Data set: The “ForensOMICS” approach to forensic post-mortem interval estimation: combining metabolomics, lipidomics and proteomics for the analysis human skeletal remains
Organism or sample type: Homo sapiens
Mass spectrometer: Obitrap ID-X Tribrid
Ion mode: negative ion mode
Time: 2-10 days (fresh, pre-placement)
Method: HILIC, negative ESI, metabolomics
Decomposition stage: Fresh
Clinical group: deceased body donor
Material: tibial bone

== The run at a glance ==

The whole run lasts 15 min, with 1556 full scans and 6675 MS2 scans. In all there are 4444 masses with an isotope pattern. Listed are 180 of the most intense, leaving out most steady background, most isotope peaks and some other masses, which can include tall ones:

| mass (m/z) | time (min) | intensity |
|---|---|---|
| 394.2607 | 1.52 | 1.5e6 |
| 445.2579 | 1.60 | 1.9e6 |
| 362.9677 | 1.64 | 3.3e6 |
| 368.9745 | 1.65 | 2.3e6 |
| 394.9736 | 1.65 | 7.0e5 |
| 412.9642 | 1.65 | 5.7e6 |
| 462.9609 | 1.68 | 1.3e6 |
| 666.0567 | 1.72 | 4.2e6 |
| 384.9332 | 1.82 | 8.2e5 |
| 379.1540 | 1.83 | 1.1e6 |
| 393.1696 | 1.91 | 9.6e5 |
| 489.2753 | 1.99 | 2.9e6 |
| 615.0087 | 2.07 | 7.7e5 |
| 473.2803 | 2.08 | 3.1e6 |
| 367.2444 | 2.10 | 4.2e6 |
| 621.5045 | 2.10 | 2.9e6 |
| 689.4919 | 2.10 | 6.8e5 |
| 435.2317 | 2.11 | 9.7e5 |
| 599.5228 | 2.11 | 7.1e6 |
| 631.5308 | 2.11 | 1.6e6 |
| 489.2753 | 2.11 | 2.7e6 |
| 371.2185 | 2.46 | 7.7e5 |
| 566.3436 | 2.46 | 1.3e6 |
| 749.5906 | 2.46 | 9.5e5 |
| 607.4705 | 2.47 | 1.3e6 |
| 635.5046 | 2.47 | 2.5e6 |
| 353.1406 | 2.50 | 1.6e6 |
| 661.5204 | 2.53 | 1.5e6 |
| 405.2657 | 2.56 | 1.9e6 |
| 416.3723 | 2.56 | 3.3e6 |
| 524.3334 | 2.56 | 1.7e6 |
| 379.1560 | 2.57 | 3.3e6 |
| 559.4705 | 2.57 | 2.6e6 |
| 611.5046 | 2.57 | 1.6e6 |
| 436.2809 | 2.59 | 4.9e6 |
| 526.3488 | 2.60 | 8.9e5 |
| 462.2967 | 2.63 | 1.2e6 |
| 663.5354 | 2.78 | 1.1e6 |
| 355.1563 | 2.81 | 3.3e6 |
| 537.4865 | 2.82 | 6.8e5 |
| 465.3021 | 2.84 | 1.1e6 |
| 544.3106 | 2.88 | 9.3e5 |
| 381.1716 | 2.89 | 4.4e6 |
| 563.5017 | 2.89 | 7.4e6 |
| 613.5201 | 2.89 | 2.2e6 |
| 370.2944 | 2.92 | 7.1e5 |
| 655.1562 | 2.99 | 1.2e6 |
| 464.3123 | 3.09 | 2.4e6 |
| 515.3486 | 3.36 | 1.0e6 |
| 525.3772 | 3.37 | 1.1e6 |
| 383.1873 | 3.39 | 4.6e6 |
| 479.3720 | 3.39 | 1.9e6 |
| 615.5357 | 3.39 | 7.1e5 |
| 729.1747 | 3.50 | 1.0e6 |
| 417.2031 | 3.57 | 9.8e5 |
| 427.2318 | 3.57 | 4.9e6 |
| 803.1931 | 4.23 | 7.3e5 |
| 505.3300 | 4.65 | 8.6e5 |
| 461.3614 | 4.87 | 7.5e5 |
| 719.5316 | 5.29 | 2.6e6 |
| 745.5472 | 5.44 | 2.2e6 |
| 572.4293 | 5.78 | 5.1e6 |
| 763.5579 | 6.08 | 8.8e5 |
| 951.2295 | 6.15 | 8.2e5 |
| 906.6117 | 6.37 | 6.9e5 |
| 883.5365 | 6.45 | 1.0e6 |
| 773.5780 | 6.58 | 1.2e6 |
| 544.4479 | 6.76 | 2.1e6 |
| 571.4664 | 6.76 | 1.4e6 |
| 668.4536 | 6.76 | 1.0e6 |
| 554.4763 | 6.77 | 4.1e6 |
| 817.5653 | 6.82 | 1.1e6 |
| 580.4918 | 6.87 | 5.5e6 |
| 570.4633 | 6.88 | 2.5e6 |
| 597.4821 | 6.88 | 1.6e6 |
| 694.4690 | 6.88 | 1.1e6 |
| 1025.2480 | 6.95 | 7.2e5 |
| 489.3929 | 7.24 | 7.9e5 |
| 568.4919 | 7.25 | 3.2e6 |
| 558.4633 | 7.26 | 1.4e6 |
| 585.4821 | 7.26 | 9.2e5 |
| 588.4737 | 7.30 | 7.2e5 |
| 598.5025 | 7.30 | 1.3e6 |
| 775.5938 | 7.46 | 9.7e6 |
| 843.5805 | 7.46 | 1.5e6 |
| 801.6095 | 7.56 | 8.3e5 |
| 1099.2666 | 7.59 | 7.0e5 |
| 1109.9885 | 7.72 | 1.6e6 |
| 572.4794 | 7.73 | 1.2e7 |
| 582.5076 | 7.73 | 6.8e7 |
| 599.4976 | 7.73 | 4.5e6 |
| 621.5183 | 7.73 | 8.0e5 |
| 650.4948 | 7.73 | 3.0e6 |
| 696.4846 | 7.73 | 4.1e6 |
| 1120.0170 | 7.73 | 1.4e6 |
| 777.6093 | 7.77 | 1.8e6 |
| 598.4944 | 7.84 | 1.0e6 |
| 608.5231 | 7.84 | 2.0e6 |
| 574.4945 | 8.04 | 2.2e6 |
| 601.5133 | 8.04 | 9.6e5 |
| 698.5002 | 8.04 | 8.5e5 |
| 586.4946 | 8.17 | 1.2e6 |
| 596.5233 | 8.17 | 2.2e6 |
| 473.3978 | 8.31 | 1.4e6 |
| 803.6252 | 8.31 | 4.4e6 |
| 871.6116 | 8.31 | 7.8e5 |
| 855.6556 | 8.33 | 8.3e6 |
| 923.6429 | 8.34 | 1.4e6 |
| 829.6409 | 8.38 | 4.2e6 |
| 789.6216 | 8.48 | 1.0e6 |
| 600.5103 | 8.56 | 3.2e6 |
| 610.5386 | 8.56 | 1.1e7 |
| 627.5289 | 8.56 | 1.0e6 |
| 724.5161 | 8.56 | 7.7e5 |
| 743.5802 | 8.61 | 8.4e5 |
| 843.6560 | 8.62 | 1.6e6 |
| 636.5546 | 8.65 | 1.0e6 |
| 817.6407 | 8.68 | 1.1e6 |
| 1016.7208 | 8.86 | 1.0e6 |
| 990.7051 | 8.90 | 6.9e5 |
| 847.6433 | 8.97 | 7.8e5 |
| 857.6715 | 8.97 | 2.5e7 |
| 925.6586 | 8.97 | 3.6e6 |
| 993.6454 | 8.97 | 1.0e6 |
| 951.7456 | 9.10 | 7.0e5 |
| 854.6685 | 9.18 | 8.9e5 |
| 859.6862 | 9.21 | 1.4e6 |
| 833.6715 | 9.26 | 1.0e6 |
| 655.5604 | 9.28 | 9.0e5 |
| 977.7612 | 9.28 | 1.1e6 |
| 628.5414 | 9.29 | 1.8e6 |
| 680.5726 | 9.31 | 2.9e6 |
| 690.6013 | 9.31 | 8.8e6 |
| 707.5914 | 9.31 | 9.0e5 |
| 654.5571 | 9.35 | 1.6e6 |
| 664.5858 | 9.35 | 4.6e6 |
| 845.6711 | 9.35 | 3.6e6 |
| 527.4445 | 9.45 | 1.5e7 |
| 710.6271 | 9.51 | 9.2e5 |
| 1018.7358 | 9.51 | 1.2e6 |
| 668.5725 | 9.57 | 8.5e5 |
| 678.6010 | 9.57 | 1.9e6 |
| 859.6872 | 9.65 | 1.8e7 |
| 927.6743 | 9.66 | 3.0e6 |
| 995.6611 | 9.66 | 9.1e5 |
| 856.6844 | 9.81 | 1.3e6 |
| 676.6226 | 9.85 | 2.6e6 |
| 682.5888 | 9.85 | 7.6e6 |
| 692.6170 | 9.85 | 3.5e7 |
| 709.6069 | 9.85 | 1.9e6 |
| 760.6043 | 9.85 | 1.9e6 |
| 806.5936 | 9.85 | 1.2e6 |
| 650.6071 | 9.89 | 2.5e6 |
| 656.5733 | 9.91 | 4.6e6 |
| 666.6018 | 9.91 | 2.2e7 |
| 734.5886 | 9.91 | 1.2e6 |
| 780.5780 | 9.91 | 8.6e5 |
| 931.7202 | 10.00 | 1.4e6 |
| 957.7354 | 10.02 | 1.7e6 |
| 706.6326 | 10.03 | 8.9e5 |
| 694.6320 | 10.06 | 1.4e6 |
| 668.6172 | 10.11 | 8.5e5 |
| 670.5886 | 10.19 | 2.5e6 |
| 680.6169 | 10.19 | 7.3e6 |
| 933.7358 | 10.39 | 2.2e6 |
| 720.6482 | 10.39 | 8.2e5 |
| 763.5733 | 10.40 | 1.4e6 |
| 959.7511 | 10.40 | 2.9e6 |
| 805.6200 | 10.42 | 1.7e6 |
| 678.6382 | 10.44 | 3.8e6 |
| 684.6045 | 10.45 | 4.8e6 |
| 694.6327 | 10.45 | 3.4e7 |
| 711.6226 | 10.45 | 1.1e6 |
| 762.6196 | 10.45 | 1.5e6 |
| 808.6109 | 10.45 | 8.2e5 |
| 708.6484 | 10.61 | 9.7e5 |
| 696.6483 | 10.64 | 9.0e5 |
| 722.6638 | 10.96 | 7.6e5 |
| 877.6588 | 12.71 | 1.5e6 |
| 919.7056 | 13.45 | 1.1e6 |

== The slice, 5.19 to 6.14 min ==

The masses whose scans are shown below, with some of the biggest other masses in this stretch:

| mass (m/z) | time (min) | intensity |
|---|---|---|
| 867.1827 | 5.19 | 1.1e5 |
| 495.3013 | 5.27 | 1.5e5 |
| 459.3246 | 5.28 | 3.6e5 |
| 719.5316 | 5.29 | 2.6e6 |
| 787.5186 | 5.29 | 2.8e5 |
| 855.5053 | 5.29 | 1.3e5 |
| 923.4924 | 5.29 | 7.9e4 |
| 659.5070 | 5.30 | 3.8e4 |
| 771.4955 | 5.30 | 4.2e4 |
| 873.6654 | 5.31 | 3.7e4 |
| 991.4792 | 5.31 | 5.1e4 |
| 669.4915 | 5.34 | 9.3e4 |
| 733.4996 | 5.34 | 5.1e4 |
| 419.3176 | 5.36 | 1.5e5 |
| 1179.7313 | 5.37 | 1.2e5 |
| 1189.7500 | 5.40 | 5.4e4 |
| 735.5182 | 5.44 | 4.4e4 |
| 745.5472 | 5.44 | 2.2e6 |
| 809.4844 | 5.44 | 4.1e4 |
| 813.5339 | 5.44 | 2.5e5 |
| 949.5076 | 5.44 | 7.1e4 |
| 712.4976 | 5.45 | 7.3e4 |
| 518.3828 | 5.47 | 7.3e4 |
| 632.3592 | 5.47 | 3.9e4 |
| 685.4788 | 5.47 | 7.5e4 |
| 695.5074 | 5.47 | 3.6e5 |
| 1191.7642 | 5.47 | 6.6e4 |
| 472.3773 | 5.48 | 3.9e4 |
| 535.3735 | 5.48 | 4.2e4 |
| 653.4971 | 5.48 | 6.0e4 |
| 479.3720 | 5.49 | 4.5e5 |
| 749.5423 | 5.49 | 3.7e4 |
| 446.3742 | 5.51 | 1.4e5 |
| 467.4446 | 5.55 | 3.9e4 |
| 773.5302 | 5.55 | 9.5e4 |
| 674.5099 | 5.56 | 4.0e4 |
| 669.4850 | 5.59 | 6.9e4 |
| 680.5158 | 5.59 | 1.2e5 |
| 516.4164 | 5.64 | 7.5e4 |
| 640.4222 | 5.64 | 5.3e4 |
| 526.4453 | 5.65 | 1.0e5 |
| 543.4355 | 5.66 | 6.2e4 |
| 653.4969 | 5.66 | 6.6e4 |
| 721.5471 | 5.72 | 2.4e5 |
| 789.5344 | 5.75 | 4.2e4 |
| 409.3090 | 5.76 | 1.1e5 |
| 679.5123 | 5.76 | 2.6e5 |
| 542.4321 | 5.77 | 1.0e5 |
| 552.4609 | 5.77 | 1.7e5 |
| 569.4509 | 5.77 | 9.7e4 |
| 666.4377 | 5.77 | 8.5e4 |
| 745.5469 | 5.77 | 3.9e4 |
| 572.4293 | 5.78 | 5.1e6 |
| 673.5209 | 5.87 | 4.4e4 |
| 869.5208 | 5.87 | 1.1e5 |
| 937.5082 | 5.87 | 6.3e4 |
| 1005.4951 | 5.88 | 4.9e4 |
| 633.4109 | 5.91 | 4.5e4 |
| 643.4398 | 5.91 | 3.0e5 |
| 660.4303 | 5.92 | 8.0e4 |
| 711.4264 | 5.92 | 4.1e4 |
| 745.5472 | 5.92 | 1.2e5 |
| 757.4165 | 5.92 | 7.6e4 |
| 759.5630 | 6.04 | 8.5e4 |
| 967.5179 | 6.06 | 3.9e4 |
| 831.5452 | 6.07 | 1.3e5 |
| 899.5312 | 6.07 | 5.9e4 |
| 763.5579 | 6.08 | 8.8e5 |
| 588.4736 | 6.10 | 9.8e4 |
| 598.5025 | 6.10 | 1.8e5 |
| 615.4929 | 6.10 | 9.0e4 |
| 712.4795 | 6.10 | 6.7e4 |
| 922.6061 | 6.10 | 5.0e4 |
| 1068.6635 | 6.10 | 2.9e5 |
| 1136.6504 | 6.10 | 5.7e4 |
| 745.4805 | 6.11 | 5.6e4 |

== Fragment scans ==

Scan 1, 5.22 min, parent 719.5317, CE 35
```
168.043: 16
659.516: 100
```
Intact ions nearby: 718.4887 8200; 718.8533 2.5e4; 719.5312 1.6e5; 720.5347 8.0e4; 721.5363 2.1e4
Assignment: Lipid: SM 32:1;O2 (C37H75N2O6P, [M+HCOO]-).

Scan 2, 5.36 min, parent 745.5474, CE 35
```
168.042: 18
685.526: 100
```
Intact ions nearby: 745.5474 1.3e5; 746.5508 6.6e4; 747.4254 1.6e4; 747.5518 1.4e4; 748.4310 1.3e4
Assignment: Fragment formulas: 685.526 C38H74N2O6P-, 168.042 C4H11NO4P-. Level 3: SM 34:2;O2 | C39H77N2O6P | [M+HCOO]-.

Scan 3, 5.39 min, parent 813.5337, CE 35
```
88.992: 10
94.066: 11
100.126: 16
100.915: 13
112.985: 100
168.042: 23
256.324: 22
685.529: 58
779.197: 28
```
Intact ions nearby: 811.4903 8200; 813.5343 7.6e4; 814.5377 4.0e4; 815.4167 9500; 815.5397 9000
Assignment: Comes out with scan 2, and together they fit one molecule, C39H77N2O6P, as [M+HCOO]- there and [M+HCOO+HCOONa]- here. The ion is then C41H79N2NaO10P-.

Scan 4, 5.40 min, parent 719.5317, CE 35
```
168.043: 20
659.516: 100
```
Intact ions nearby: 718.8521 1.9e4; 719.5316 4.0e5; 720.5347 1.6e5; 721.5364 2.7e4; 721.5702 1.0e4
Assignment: sphingomyelin; SM 32:1;O2; C37H75N2O6P; [M+HCOO]-.

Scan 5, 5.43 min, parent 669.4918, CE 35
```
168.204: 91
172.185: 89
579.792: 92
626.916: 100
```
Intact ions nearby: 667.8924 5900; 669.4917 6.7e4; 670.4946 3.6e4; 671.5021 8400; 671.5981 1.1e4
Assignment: Best ion formula, uncertain: C38H69O9-. This ion alone may not settle the call. Much of the strong signal is not assigned to this ion.

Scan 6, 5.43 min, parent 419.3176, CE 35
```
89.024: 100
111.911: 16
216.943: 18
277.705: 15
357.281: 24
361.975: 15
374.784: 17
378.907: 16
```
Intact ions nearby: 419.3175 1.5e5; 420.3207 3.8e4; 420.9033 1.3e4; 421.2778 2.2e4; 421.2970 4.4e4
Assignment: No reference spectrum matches. Formula candidates: C26H43O4- 0.29.

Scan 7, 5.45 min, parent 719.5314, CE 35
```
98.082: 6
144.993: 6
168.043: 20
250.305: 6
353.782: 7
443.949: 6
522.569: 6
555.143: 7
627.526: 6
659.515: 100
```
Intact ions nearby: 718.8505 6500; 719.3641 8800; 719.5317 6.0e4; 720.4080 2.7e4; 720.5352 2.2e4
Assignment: sphingomyelin; SM 32:1;O2; C37H75N2O6P; [M+HCOO]-.

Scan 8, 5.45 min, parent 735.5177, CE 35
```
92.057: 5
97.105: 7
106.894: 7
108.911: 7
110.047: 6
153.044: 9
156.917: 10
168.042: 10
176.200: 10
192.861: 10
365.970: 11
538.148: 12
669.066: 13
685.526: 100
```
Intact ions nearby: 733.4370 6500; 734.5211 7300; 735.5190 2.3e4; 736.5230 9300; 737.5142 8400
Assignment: Elutes with scan 2, and the two masses fit one molecule, C39H77N2O6P, as [M+HCOO]- there and [M+Cl]- here. Without that clue: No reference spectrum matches. Formula candidates: C39H77ClN2O6P- 0.17.

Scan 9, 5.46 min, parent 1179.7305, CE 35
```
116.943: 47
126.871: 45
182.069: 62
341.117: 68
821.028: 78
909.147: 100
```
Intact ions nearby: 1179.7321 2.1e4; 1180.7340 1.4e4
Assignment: Best ion formula, uncertain: C59H107N2O21-. A better scan would help confirm this. Much of the strong signal is not assigned to this ion.

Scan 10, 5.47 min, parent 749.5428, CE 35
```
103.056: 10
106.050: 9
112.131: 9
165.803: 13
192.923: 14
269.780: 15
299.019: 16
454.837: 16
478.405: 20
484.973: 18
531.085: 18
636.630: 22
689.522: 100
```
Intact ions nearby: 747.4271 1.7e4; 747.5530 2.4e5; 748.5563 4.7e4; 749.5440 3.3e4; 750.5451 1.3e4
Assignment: Best ion formula, uncertain: C39H78N2O9P-. A better scan would help confirm this.

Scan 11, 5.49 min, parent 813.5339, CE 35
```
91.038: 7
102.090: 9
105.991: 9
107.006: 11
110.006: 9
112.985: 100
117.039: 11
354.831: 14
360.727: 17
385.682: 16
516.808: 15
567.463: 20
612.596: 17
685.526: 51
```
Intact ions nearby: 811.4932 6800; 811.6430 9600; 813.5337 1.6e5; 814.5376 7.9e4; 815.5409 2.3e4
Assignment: Elutes with scan 2, and together they fit one molecule, C39H77N2O6P, as [M+HCOO]- there and [M+HCOO+HCOONa]- here. So this ion is probably C41H79N2NaO10P-.

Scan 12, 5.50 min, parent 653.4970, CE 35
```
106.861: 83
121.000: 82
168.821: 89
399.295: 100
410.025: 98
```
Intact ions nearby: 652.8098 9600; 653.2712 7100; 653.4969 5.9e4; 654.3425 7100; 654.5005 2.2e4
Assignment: Best ion formula, uncertain: C38H69O8-. A better scan would help confirm this. Much of the strong signal is not assigned to this ion.

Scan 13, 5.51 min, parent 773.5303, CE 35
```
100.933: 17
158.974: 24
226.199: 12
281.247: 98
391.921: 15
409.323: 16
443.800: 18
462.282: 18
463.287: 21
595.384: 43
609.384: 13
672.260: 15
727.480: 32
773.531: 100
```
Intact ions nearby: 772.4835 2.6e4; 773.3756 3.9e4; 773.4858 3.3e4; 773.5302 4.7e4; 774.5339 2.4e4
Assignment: Ion formula C42H78O10P-; adduct and structure open. A better scan would help confirm this. The spectrum may be mixed.

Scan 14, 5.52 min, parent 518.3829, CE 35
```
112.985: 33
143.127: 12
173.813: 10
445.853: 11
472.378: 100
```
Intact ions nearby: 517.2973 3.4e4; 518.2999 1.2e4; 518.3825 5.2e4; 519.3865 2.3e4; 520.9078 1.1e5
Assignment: Best ion formula, uncertain: C31H52NO5-. A better scan would help confirm this. (p = 0.74)

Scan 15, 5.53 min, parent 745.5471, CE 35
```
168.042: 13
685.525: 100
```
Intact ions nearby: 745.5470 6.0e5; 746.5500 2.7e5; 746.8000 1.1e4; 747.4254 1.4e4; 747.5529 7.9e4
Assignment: Assigned ions: 685.525 C38H74N2O6P-, 168.042 C4H11NO4P-. [M+HCOO]- of SM 34:2;O2, C39H77N2O6P. (p = 0.95)

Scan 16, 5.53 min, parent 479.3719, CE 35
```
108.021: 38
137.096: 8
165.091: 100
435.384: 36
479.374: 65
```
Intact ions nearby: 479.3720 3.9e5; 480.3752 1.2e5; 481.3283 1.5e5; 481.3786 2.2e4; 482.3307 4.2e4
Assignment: Fragment formulas: 435.384 C28H51O3-, 165.091 C10H13O2-. Likely formula C29H52O5 ([M-H]-, ion C29H51O5-). (p = 0.99)

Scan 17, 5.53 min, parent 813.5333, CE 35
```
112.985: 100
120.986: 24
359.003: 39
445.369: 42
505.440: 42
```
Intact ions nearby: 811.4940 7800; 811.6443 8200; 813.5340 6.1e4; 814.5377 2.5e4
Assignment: Appears at about the same time as scan 2, and together they fit one molecule, C39H77N2O6P, as [M+HCOO]- there and [M+HCOO+HCOONa]- here. That would make the ion C41H79N2NaO10P-.

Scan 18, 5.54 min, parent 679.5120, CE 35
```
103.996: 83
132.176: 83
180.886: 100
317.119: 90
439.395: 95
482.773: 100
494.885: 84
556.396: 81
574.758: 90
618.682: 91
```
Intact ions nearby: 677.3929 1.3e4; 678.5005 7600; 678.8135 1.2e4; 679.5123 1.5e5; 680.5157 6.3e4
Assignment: Ion formula C40H71O8-; adduct and structure open. A better scan would help confirm this. Much of the strong signal is not assigned to this ion.

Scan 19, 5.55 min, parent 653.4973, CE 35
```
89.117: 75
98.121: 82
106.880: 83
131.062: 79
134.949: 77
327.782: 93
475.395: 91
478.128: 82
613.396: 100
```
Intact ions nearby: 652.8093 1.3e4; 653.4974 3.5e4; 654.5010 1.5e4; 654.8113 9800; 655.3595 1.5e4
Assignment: Best ion formula, uncertain: C38H69O8-. A better scan would help confirm this. Much of the strong signal is not assigned to this ion.

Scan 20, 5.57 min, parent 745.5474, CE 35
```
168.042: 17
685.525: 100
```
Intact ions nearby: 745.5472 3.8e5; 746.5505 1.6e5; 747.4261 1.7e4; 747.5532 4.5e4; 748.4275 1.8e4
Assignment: Peaks explained: 685.525 C38H74N2O6P-, 168.042 C4H11NO4P-. [M+HCOO]- of SM 34:2;O2, C39H77N2O6P (rule-based lipid annotation). Sum composition; the individual chains are not resolved.

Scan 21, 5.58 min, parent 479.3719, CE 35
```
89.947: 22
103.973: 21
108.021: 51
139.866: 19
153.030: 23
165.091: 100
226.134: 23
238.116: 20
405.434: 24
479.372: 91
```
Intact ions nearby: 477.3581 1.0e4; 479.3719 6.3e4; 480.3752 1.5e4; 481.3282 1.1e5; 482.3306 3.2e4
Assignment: Likely formula C29H52O5 ([M-H]-, ion C29H51O5-). A better scan would help confirm this. (p = 0.92)

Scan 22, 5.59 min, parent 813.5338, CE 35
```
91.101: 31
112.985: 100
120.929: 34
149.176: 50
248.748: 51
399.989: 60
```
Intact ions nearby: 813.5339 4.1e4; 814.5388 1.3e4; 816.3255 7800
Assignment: This mass peaks at the same time as that of scan 2, and together they fit one molecule, C39H77N2O6P, as [M+HCOO]- there and [M+HCOO+HCOONa]- here. That would make the ion C41H79N2NaO10P-.

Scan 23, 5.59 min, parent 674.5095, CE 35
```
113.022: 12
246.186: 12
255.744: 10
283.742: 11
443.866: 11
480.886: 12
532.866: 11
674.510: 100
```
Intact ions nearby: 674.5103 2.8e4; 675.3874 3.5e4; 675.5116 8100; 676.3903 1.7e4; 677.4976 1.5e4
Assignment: Likely inorganic or metal-containing ion. (p = 0.65)

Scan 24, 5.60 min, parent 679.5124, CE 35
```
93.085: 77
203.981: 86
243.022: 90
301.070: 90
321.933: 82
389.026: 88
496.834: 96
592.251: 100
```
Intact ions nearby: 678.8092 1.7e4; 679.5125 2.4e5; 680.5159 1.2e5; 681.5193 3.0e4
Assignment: Best ion formula, uncertain: C40H71O8-. A better scan would help confirm this. Much of the strong signal is not assigned to this ion.

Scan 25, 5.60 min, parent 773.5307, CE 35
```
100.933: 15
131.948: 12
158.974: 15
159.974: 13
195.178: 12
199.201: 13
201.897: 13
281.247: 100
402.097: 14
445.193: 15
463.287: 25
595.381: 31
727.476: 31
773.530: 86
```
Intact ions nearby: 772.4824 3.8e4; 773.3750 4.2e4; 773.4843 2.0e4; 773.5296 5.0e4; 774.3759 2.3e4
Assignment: Best ion formula, uncertain: C42H78O10P-. A better scan would help confirm this. The spectrum may be mixed.

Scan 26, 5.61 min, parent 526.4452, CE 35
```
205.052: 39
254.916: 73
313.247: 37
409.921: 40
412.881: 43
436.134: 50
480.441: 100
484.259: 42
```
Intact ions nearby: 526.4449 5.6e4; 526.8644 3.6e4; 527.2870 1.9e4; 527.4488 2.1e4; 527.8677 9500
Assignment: Best ion formula, uncertain: C31H60NO5-. Much of the strong signal is not assigned to this ion.

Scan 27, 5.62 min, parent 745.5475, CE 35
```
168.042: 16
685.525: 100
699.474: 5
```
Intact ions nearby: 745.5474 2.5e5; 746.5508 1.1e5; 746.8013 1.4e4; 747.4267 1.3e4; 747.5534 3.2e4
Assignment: Fragment formulas: 685.525 C38H74N2O6P-, 168.042 C4H11NO4P-. sphingomyelin; SM 34:2;O2; C39H77N2O6P; [M+HCOO]-.

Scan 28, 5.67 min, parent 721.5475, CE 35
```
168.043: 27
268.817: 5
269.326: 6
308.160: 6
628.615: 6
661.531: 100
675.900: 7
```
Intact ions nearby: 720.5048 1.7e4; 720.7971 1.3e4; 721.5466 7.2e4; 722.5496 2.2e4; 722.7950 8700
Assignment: Level 3: SM 32:0;O2 | C37H77N2O6P | [M+HCOO]-.

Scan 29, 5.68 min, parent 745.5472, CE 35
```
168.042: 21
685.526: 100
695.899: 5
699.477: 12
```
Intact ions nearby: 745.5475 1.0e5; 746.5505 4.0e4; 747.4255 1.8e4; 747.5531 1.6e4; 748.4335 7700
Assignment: Level 3: SM 34:2;O2 | C39H77N2O6P | [M+HCOO]-.

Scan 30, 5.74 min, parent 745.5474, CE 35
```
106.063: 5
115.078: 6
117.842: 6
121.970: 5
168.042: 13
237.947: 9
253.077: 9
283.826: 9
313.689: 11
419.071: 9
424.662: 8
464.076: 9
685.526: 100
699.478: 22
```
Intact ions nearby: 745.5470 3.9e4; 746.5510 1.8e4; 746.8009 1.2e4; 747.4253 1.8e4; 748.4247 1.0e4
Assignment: Level 3: SM 34:2;O2 | C39H77N2O6P | [M+HCOO]-.

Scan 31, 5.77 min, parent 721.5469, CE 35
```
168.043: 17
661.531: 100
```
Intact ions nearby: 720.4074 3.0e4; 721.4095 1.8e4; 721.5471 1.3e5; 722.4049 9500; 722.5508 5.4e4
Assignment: Fragments are those of a sphingomyelin. Mass fits SM 32:0;O2, C37H77N2O6P, as [M+HCOO]-.

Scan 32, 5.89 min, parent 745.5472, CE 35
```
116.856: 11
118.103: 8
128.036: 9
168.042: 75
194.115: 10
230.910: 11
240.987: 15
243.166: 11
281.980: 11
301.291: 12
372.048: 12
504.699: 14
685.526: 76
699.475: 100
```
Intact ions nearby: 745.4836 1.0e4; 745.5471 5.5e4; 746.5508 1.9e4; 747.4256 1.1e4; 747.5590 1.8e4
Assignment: [M+HCOO]- of SM 34:2;O2, C39H77N2O6P (rule-based lipid annotation).

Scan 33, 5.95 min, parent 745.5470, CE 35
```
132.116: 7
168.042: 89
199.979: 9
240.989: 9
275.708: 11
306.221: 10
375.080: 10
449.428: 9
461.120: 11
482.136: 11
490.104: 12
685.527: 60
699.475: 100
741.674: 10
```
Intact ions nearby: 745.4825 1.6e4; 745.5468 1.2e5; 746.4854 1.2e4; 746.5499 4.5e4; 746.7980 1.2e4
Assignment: Fragment formulas: 685.527 C38H74N2O6P-, 168.042 C4H11NO4P-. Lipid: SM 34:2;O2 (C39H77N2O6P, [M+HCOO]-).

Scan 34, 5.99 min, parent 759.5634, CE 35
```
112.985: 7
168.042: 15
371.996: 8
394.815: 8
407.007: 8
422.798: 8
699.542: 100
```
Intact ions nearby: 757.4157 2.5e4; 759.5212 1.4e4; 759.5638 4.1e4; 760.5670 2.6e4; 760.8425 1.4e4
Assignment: Peaks explained: 699.542 C39H76N2O6P-, 168.042 C4H11NO4P-. Fragments are those of a sphingomyelin. Mass fits SM 35:2;O2, C40H79N2O6P, as [M+HCOO]-.

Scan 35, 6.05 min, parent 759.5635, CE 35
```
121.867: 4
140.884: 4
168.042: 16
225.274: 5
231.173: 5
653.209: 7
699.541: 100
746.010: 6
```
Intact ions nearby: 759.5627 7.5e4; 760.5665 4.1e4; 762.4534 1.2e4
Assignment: Fragments: 699.541 C39H76N2O6P-, 168.042 C4H11NO4P-. [M+HCOO]- of SM 35:2;O2, C40H79N2O6P (rule-based lipid annotation).

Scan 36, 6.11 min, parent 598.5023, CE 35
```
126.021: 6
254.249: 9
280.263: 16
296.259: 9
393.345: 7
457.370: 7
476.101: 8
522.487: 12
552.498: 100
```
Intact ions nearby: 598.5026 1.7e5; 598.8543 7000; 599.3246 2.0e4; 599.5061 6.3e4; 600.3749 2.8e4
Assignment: Peaks explained: 552.498 C34H66NO4-, 522.487 C33H64NO3-, 280.263 C18H34NO-. Ion formula C35H68NO6-; adduct and structure open. (p = 1.00)

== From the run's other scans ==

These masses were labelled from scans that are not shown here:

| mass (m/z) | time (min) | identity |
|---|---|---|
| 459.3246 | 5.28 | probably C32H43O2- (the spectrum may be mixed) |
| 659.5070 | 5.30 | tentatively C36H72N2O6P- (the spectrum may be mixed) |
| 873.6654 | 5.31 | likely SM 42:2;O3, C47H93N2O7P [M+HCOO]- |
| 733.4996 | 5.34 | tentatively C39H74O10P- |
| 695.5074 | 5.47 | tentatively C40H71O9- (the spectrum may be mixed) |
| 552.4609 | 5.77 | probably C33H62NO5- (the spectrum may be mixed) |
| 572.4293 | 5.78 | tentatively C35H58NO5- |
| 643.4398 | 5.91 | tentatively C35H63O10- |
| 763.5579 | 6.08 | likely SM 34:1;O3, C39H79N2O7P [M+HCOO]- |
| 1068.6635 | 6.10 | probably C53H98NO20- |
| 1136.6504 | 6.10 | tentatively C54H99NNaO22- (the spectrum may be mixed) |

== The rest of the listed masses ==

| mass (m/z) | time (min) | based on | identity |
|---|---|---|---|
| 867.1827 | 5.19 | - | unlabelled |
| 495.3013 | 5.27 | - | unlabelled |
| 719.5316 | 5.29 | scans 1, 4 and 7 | SM 32:1;O2, C37H75N2O6P [M+HCOO]- |
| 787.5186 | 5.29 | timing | probably [M+HCOO+HCOONa]- of the molecule that gives 719.5316 (SM 32:1;O2) |
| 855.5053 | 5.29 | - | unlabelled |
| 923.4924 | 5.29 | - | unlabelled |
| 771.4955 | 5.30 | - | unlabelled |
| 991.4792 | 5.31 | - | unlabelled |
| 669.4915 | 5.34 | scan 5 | tentatively C38H69O9- (the spectrum may be mixed) |
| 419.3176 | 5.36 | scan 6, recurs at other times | unlabelled (perhaps background, or a peak's tail) |
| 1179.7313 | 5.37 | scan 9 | tentatively C59H107N2O21- (the spectrum may be mixed) |
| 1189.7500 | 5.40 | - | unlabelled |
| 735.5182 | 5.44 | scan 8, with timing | probably [M+Cl]- of the molecule that gives 745.5472 (SM 34:2;O2) |
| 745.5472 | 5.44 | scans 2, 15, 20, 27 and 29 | SM 34:2;O2, C39H77N2O6P [M+HCOO]- |
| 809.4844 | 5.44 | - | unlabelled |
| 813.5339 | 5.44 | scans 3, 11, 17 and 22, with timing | probably [M+HCOO+HCOONa]- of the molecule that gives 745.5472 (SM 34:2;O2) |
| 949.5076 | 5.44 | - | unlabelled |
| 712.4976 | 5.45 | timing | probably [M+NO3]- of the molecule that gives 695.5074 (tentatively C39H70O7) |
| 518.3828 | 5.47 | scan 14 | tentatively C31H52NO5-, which with 472.3773 and 535.3735 fits [M+HCOO]- of C30H51NO3 |
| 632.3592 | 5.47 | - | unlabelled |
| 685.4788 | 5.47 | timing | probably [M+Cl]- of the molecule that gives 695.5074 (tentatively C39H70O7) |
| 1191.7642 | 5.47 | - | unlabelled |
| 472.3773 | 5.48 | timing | probably [M-H]- of the molecule that gives 518.3828 (tentatively C30H51NO3) |
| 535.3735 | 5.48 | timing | probably [M+NO3]- of the molecule that gives 518.3828 (tentatively C30H51NO3) |
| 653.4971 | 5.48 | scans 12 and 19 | tentatively C38H69O8- (the spectrum may be mixed) |
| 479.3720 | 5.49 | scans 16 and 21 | probably C29H52O5 [M-H]- |
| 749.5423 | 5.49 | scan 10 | tentatively C39H78N2O9P- |
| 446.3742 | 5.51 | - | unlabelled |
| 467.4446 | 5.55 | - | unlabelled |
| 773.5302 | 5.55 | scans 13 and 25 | probably C42H78O10P- (the spectrum may be mixed) |
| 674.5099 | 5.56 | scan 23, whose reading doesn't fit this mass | unlabelled |
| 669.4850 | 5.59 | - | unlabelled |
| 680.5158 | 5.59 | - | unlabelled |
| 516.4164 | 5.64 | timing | probably [M+Cl]- of the molecule that gives 526.4453 (tentatively C30H59NO3) |
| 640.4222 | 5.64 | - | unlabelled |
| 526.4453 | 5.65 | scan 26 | tentatively C31H60NO5- (the spectrum may be mixed), which with 516.4164 and 543.4355 fits [M+HCOO]- of C30H59NO3 |
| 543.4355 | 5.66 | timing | probably [M+NO3]- of the molecule that gives 526.4453 (tentatively C30H59NO3) |
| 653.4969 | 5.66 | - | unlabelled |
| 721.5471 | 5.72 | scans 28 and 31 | SM 32:0;O2, C37H77N2O6P [M+HCOO]- |
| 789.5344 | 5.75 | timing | probably [M+HCOO+HCOONa]- of the molecule that gives 721.5471 (SM 32:0;O2) |
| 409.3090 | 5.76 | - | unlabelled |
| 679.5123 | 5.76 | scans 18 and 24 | probably C40H71O8- (the spectrum may be mixed) |
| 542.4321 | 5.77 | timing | probably [M+Cl]- of the molecule that gives 552.4609 (C32H61NO3) |
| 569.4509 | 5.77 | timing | probably [M+NO3]- of the molecule that gives 552.4609 (C32H61NO3) |
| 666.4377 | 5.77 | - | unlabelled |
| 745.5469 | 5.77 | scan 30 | SM 34:2;O2, C39H77N2O6P [M+HCOO]- |
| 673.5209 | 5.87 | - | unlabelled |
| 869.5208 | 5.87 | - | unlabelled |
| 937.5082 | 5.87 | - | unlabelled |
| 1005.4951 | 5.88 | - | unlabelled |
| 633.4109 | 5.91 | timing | probably [M+Cl]- of the molecule that gives 643.4398 (tentatively C34H62O8) |
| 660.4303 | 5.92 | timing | probably [M+NO3]- of the molecule that gives 643.4398 (tentatively C34H62O8) |
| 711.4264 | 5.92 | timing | probably [M+HCOO+HCOONa]- of the molecule that gives 643.4398 (tentatively C34H62O8) |
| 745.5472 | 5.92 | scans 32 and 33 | SM 34:2;O2, C39H77N2O6P [M+HCOO]- |
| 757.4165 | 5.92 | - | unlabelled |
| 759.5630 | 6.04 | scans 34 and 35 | SM 35:2;O2, C40H79N2O6P [M+HCOO]- |
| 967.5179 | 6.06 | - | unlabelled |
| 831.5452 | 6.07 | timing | probably [M+HCOO+HCOONa]- of the molecule that gives 763.5579 (likely SM 34:1;O3) |
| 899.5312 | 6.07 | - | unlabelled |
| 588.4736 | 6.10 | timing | probably [M+Cl]- of the molecule that gives 598.5025 (C34H67NO4) |
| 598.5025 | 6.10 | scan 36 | C35H68NO6-, which with 588.4736 and 615.4929 fits [M+HCOO]- of C34H67NO4 |
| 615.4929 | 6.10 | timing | probably [M+NO3]- of the molecule that gives 598.5025 (C34H67NO4) |
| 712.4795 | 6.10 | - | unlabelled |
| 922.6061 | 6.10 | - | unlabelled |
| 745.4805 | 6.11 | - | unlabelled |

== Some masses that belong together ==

- At 5.29 min, 2 masses probably come from one molecule, SM 32:1;O2 (C37H75N2O6P): 719.5316 [M+HCOO]- and 787.5186 [M+HCOO+HCOONa]-.
- At 5.44 min, 3 masses probably come from one molecule, SM 34:2;O2 (C39H77N2O6P): 745.5472 [M+HCOO]-, 735.5182 [M+Cl]- and 813.5339 [M+HCOO+HCOONa]-.
- At 5.47 min, 3 masses probably come from one molecule, C30H51NO3: 518.3828 [M+HCOO]-, 472.3773 [M-H]- and 535.3735 [M+NO3]-.
- At 5.47 min, 3 masses probably come from one molecule, C39H70O7: 695.5074 [M+HCOO]-, 685.4788 [M+Cl]- and 712.4976 [M+NO3]-.
- At 5.65 min, 3 masses probably come from one molecule, C30H59NO3: 526.4453 [M+HCOO]-, 516.4164 [M+Cl]- and 543.4355 [M+NO3]-.
- At 5.72 min, 2 masses probably come from one molecule, SM 32:0;O2 (C37H77N2O6P): 721.5471 [M+HCOO]- and 789.5344 [M+HCOO+HCOONa]-.
- At 5.77 min, 3 masses probably come from one molecule, C32H61NO3: 552.4609 [M+HCOO]-, 542.4321 [M+Cl]- and 569.4509 [M+NO3]-.
- At 5.91 min, 4 masses probably come from one molecule, C34H62O8: 643.4398 [M+HCOO]-, 633.4109 [M+Cl]-, 660.4303 [M+NO3]- and 711.4264 [M+HCOO+HCOONa]-.
- At 6.08 min, 2 masses probably come from one molecule, likely SM 34:1;O3 (C39H79N2O7P): 763.5579 [M+HCOO]- and 831.5452 [M+HCOO+HCOONa]-.
- At 6.10 min, 3 masses probably come from one molecule, C34H67NO4: 598.5025 [M+HCOO]-, 588.4736 [M+Cl]- and 615.4929 [M+NO3]-.